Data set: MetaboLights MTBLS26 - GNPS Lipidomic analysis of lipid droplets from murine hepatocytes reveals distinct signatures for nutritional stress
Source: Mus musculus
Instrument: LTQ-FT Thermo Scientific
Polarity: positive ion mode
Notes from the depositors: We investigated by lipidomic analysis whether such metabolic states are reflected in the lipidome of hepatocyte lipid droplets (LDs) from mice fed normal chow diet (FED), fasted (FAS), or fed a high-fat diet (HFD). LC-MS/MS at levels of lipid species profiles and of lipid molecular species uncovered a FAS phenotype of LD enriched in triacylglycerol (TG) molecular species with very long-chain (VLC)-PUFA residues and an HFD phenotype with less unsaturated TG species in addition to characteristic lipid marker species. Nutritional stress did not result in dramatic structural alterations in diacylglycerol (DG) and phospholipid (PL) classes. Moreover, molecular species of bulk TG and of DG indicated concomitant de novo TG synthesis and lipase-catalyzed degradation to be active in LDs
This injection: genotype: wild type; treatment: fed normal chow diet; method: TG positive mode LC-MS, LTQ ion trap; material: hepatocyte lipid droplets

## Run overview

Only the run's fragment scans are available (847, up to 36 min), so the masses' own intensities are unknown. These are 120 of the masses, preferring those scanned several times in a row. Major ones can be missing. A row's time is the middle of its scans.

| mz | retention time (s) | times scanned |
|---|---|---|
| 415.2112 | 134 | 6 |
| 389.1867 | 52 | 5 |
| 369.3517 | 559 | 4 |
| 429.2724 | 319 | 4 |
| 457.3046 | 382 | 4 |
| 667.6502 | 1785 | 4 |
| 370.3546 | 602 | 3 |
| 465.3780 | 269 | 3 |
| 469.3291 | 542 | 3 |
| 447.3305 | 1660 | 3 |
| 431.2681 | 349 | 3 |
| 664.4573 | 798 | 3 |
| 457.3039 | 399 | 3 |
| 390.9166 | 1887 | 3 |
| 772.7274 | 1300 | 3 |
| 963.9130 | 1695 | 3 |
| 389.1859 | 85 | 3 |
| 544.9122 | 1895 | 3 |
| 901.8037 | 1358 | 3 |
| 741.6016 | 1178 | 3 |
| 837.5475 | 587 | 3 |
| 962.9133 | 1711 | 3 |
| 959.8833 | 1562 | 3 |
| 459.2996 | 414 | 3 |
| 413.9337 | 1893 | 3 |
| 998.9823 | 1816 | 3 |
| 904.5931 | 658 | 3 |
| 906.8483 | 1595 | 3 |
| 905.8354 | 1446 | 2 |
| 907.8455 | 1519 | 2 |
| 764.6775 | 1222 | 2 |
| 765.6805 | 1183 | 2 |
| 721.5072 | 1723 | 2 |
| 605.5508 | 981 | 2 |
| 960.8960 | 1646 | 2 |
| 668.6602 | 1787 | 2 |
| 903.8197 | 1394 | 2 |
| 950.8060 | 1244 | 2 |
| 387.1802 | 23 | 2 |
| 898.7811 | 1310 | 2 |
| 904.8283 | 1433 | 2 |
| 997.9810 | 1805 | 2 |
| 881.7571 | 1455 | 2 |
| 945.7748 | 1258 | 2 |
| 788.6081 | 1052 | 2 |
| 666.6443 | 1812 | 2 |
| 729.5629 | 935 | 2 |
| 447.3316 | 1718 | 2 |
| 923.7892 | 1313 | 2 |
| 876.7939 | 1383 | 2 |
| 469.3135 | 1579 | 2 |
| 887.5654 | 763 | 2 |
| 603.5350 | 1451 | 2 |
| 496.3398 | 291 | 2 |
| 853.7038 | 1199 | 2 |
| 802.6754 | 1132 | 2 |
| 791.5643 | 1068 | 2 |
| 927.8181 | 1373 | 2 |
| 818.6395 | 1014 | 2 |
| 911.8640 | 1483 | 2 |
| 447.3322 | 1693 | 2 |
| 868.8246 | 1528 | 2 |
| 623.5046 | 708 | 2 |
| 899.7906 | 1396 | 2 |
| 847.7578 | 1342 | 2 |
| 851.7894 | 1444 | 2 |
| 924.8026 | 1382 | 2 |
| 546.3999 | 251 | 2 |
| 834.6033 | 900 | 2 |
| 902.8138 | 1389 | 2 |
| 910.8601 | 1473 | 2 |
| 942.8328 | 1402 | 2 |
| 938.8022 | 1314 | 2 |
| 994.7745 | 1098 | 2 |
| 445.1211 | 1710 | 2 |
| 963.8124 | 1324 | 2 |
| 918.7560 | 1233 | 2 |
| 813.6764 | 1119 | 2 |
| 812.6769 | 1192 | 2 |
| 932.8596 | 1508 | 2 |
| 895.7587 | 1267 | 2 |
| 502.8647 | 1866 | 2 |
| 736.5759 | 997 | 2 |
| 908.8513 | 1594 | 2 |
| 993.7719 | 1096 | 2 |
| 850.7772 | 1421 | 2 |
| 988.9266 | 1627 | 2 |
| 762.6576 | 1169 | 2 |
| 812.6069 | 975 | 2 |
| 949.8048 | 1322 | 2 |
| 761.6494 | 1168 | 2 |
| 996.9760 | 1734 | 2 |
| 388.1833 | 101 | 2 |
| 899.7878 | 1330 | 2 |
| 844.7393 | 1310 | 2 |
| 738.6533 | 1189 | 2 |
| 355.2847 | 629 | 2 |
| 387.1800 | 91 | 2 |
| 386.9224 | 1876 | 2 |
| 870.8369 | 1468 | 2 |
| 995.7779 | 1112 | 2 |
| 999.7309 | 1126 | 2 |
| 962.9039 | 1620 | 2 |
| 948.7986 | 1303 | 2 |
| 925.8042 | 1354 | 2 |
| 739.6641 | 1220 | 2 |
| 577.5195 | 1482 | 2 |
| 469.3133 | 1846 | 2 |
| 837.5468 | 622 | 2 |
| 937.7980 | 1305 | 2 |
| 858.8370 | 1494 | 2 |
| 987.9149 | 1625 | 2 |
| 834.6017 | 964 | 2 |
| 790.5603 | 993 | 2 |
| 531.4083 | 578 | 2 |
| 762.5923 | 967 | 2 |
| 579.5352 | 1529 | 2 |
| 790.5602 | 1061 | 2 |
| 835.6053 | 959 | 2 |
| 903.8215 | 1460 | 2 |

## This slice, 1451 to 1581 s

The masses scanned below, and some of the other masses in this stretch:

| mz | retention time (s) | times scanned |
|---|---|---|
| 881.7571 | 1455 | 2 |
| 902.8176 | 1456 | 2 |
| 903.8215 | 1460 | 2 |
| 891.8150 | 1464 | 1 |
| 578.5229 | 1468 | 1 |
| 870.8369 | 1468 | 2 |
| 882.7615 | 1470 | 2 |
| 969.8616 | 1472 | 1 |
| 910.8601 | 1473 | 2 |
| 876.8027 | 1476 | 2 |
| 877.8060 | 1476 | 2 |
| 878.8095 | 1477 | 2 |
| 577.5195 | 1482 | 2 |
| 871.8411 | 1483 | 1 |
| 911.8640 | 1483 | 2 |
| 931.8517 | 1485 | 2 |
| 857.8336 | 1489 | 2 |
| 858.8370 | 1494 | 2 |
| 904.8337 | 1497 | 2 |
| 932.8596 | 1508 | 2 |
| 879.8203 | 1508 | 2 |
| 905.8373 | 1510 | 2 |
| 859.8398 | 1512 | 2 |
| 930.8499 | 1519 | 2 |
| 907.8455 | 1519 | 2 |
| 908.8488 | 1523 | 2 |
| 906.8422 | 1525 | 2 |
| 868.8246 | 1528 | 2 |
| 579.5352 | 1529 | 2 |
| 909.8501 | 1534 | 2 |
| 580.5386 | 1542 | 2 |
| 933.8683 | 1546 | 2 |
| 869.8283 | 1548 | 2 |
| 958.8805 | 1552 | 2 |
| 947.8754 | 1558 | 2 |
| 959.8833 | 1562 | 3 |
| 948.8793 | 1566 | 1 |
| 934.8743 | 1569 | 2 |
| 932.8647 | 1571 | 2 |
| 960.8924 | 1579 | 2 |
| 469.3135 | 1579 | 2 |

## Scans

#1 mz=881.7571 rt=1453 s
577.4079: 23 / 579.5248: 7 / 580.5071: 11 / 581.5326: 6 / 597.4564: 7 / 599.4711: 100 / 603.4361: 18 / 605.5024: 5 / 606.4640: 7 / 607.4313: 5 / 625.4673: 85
Ion formula probably C57H101O6+. This ion alone may not settle the call. Much of the strong signal is not assigned to this ion.

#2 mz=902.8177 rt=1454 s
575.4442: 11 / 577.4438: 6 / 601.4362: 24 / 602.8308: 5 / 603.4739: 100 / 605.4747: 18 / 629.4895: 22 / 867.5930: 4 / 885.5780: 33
Ion formula probably C57H108NO6+. Much of the strong signal is not assigned to this ion.

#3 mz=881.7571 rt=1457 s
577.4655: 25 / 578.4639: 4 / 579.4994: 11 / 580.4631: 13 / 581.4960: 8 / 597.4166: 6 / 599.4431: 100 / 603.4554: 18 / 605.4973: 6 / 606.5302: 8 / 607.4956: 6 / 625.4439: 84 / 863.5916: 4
Ion formula probably C57H101O6+. This ion alone may not settle the call. Much of the strong signal is not assigned to this ion.

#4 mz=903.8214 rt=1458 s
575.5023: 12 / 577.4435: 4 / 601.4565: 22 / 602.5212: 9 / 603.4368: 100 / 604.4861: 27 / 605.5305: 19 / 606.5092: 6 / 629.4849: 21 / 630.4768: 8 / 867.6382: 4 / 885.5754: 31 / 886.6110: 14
Ion formula probably C57H108NO6+. The selected precursor is its M+1 isotope peak.

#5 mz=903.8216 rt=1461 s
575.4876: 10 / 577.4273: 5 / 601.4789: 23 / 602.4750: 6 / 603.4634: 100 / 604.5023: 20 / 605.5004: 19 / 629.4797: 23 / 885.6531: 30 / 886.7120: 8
Ion formula probably C57H108NO6+. The selected precursor is its M+1 isotope peak.

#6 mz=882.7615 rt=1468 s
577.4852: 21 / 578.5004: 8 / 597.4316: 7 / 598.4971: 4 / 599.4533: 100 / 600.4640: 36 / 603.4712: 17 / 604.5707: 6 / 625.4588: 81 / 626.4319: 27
Ion formula probably C54H101NNaO6+. This ion alone may not settle the call. Estimated probability 0.68.
Peak assignments: m/z 598.4971 C33H69NNaO6+; m/z 600.4640 C35H63NNaO5+; m/z 604.5707 C39H74NO3+

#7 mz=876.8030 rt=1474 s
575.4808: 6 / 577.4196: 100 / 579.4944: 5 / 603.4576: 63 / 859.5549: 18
Ion formula probably C55H106NO6+. This scan alone may not settle the call. Much of the strong signal is not assigned to this ion.

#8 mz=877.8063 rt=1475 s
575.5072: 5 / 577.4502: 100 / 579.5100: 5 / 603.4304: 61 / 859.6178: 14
Ion formula probably C55H106NO6+. The selected precursor is its M+1 isotope peak.

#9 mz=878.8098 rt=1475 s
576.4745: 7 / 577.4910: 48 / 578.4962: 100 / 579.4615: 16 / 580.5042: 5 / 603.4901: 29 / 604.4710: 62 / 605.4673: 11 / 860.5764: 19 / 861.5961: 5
Ion formula probably C55H106NO6+. The selected precursor is its M+2 isotope peak.

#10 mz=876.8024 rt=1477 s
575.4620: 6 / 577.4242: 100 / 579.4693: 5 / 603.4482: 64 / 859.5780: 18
Ion formula probably C55H106NO6+. This scan alone may not settle the call. Much of the strong signal is not assigned to this ion.

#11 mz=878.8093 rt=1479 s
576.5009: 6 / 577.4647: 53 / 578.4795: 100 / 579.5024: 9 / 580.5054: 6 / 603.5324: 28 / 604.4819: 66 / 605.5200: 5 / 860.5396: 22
Ion formula probably C55H106NO6+. The selected precursor is its M+2 isotope peak. Estimated probability 0.51.

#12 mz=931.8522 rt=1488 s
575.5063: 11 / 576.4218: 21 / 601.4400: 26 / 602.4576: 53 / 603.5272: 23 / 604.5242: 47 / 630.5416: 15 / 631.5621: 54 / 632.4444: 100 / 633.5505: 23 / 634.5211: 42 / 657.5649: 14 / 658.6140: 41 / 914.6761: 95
Ion formula probably C59H112NO6+. The selected precursor is its M+1 isotope peak.

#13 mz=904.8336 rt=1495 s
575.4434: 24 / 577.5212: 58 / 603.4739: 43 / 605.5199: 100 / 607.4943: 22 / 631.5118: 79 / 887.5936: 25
Ion C57H110NO6+, likely [M+NH4]+ of C57H106O6; structure open. Estimated probability 0.79.
Peak assignments: m/z 577.5212 C37H69O4+; m/z 605.5199 C38H69O5+; m/z 607.4943 C37H67O6+

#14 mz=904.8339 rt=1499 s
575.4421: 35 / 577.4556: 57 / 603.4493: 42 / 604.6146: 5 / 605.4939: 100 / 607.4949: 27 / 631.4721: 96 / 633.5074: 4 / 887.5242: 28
Ion formula probably C57H110NO6+. This scan alone may not settle the call. Much of the strong signal is not assigned to this ion.

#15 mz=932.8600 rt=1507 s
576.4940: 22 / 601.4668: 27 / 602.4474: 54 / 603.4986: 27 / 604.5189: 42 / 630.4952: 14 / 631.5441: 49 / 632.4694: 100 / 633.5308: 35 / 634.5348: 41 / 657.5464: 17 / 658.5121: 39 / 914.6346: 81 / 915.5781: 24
Ion formula probably C59H114NO6+. Much of the strong signal is not assigned to this ion.

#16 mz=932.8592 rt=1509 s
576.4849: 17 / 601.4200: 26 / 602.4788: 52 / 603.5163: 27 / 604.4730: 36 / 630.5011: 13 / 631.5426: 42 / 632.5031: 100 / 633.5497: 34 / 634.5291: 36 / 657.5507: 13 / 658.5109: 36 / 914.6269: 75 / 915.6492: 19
Ion formula probably C59H112NO6+. The selected precursor is its M+2 isotope peak.

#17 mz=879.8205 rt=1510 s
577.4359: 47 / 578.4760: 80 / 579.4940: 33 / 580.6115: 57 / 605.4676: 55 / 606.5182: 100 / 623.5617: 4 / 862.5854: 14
Ion formula probably C55H108NO6+. The selected precursor is its M+1 isotope peak.

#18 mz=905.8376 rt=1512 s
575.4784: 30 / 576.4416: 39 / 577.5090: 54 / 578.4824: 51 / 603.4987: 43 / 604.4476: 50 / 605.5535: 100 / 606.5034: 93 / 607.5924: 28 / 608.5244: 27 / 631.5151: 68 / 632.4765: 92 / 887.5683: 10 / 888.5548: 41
Ion formula probably C57H110NO6+. The selected precursor is its M+1 isotope peak.

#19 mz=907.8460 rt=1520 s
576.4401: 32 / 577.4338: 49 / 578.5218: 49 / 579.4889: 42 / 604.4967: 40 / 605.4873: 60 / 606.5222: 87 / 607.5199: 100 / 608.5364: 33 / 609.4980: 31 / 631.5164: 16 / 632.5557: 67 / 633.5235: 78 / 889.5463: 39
Ion formula probably C57H112NO6+. The selected precursor is its M+1 isotope peak.

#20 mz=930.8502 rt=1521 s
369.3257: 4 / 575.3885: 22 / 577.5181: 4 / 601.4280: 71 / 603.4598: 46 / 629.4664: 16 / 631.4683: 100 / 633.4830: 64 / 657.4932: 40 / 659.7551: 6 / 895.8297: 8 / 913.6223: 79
Ion formula probably C59H112NO6+. Much of the strong signal is not assigned to this ion.

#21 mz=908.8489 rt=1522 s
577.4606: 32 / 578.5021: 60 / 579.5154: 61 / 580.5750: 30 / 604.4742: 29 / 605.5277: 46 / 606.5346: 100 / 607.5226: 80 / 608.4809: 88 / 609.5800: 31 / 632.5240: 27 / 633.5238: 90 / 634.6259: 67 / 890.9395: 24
Ion formula probably C57H112NO6+. The selected precursor is its M+2 isotope peak.

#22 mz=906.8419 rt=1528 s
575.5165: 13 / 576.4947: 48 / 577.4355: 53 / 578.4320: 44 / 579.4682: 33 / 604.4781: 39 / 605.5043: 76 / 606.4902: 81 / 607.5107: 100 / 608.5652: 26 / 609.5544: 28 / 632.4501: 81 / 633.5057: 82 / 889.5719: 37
Ion formula probably C57H112NO6+. This scan alone may not settle the call. Much of the strong signal is not assigned to this ion.

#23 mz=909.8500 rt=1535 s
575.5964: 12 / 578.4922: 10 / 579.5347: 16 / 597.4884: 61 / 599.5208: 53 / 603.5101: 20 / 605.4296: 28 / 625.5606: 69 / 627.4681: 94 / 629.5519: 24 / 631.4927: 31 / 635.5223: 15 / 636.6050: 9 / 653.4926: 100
Ion formula probably C56H113N2O6+. This ion alone may not settle the call. Much of the strong signal is not assigned to this ion.

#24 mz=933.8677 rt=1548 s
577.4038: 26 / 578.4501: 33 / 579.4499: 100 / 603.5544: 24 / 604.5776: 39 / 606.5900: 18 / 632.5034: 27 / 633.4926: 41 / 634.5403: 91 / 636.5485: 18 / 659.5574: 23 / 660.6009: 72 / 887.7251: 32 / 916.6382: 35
Ion formula probably C59H114NO6+. The selected precursor is its M+1 isotope peak.

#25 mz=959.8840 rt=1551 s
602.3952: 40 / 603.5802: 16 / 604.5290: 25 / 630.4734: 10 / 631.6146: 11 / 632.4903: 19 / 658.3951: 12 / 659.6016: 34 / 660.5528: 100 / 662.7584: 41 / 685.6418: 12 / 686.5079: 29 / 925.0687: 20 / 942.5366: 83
Ion formula probably C61H116NO6+. The selected precursor is its M+1 isotope peak.

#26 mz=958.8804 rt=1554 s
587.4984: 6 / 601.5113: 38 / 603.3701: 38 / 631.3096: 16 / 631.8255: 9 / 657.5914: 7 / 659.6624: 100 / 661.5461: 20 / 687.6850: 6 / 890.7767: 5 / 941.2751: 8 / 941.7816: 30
The ion is C61H116NO6+. Estimated probability 1.00.
Peak assignments: m/z 587.4984 C38H67O4+; m/z 661.5461 C41H73O6+

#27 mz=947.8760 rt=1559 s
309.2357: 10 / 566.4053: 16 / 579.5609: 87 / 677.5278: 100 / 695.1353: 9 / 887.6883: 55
Ion formula probably C59H115N2O6+. This ion alone may not settle the call. Much of the strong signal is not assigned to this ion.

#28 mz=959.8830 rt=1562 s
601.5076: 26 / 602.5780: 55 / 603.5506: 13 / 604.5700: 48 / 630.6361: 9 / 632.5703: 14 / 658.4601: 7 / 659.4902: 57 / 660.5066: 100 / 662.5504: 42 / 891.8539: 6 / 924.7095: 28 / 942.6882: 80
Ion formula probably C61H116NO6+. The selected precursor is its M+1 isotope peak.

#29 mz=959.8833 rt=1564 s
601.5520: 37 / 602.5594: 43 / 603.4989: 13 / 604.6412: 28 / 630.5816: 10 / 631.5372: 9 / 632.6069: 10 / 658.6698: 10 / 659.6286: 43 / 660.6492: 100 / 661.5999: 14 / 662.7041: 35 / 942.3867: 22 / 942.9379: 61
Ion formula probably C61H116NO6+. The selected precursor is its M+1 isotope peak.

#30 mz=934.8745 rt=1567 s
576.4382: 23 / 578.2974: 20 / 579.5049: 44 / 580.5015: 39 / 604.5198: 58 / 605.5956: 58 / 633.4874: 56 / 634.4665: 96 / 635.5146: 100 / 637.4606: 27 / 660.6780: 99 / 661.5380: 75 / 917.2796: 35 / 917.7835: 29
Ion formula probably C59H116NO6+. This scan alone may not settle the call. Much of the strong signal is not assigned to this ion.

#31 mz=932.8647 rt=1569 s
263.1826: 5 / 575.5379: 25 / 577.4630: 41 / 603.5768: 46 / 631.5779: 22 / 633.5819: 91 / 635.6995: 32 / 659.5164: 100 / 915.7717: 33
The ion is C59H114NO6+. Estimated probability 0.97.
Peak assignments: m/z 575.5379 C38H71O3+; m/z 603.5768 C40H75O3+; m/z 633.5819 C41H77O4+

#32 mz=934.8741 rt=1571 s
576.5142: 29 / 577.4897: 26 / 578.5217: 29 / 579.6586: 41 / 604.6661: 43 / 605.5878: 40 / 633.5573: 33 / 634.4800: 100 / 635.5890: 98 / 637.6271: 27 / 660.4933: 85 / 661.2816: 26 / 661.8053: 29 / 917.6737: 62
Ion formula probably C59H116NO6+. Much of the strong signal is not assigned to this ion.

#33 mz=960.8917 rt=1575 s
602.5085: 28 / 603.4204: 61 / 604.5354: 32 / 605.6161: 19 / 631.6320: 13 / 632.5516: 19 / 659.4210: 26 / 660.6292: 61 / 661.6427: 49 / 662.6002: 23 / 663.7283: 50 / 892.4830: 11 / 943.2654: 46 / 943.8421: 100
Ion formula probably C61H118NO6+. Much of the strong signal is not assigned to this ion.

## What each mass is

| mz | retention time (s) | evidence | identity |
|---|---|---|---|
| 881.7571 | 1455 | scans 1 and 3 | tentatively C57H101O6+ (the spectrum may be mixed) |
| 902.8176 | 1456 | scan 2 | tentatively C57H108NO6+ (the spectrum may be mixed) |
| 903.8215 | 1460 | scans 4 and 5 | perhaps an isotope peak of C57H108NO6+ |
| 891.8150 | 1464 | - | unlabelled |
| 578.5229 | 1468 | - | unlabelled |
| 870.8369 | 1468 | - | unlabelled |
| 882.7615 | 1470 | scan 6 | tentatively C54H101NNaO6+ |
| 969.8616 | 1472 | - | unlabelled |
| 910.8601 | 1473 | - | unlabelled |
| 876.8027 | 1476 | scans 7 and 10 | tentatively C55H106NO6+ (the spectrum may be mixed) |
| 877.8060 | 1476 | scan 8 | perhaps an isotope peak of C55H106NO6+ |
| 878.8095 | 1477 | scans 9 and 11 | perhaps an isotope peak of C55H106NO6+ |
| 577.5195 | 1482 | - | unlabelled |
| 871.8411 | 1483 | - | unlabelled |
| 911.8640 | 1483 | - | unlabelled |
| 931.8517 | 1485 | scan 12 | perhaps an isotope peak of C59H112NO6+ |
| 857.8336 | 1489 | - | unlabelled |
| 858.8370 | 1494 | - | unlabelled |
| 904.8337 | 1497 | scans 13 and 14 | probably C57H106O6 [M+NH4]+ |
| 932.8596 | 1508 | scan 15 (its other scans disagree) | tentatively C59H114NO6+ (the spectrum may be mixed) |
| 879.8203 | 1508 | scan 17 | perhaps an isotope peak of C55H108NO6+ |
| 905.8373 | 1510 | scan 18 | perhaps an isotope peak of C57H110NO6+ |
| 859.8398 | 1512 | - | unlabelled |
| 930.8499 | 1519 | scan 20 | tentatively C59H112NO6+ (the spectrum may be mixed) |
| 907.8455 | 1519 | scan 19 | perhaps an isotope peak of C57H112NO6+ |
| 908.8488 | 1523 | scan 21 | perhaps an isotope peak of C57H112NO6+ |
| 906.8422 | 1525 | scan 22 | tentatively C57H112NO6+ (the spectrum may be mixed) |
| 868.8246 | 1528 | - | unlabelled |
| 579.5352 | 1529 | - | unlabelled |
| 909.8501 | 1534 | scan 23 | tentatively C56H113N2O6+ (the spectrum may be mixed) |
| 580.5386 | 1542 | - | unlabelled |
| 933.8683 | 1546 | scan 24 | perhaps an isotope peak of C59H114NO6+ |
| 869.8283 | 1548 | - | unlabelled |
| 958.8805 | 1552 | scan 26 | C61H116NO6+ |
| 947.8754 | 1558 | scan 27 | tentatively C59H115N2O6+ (the spectrum may be mixed) |
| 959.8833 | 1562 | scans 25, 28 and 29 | perhaps an isotope peak of C61H116NO6+ |
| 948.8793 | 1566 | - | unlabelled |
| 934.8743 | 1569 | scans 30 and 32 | tentatively C59H116NO6+ (the spectrum may be mixed) |
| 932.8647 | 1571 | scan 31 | C59H114NO6+ |
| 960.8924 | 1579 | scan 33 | tentatively C61H118NO6+ (the spectrum may be mixed) |
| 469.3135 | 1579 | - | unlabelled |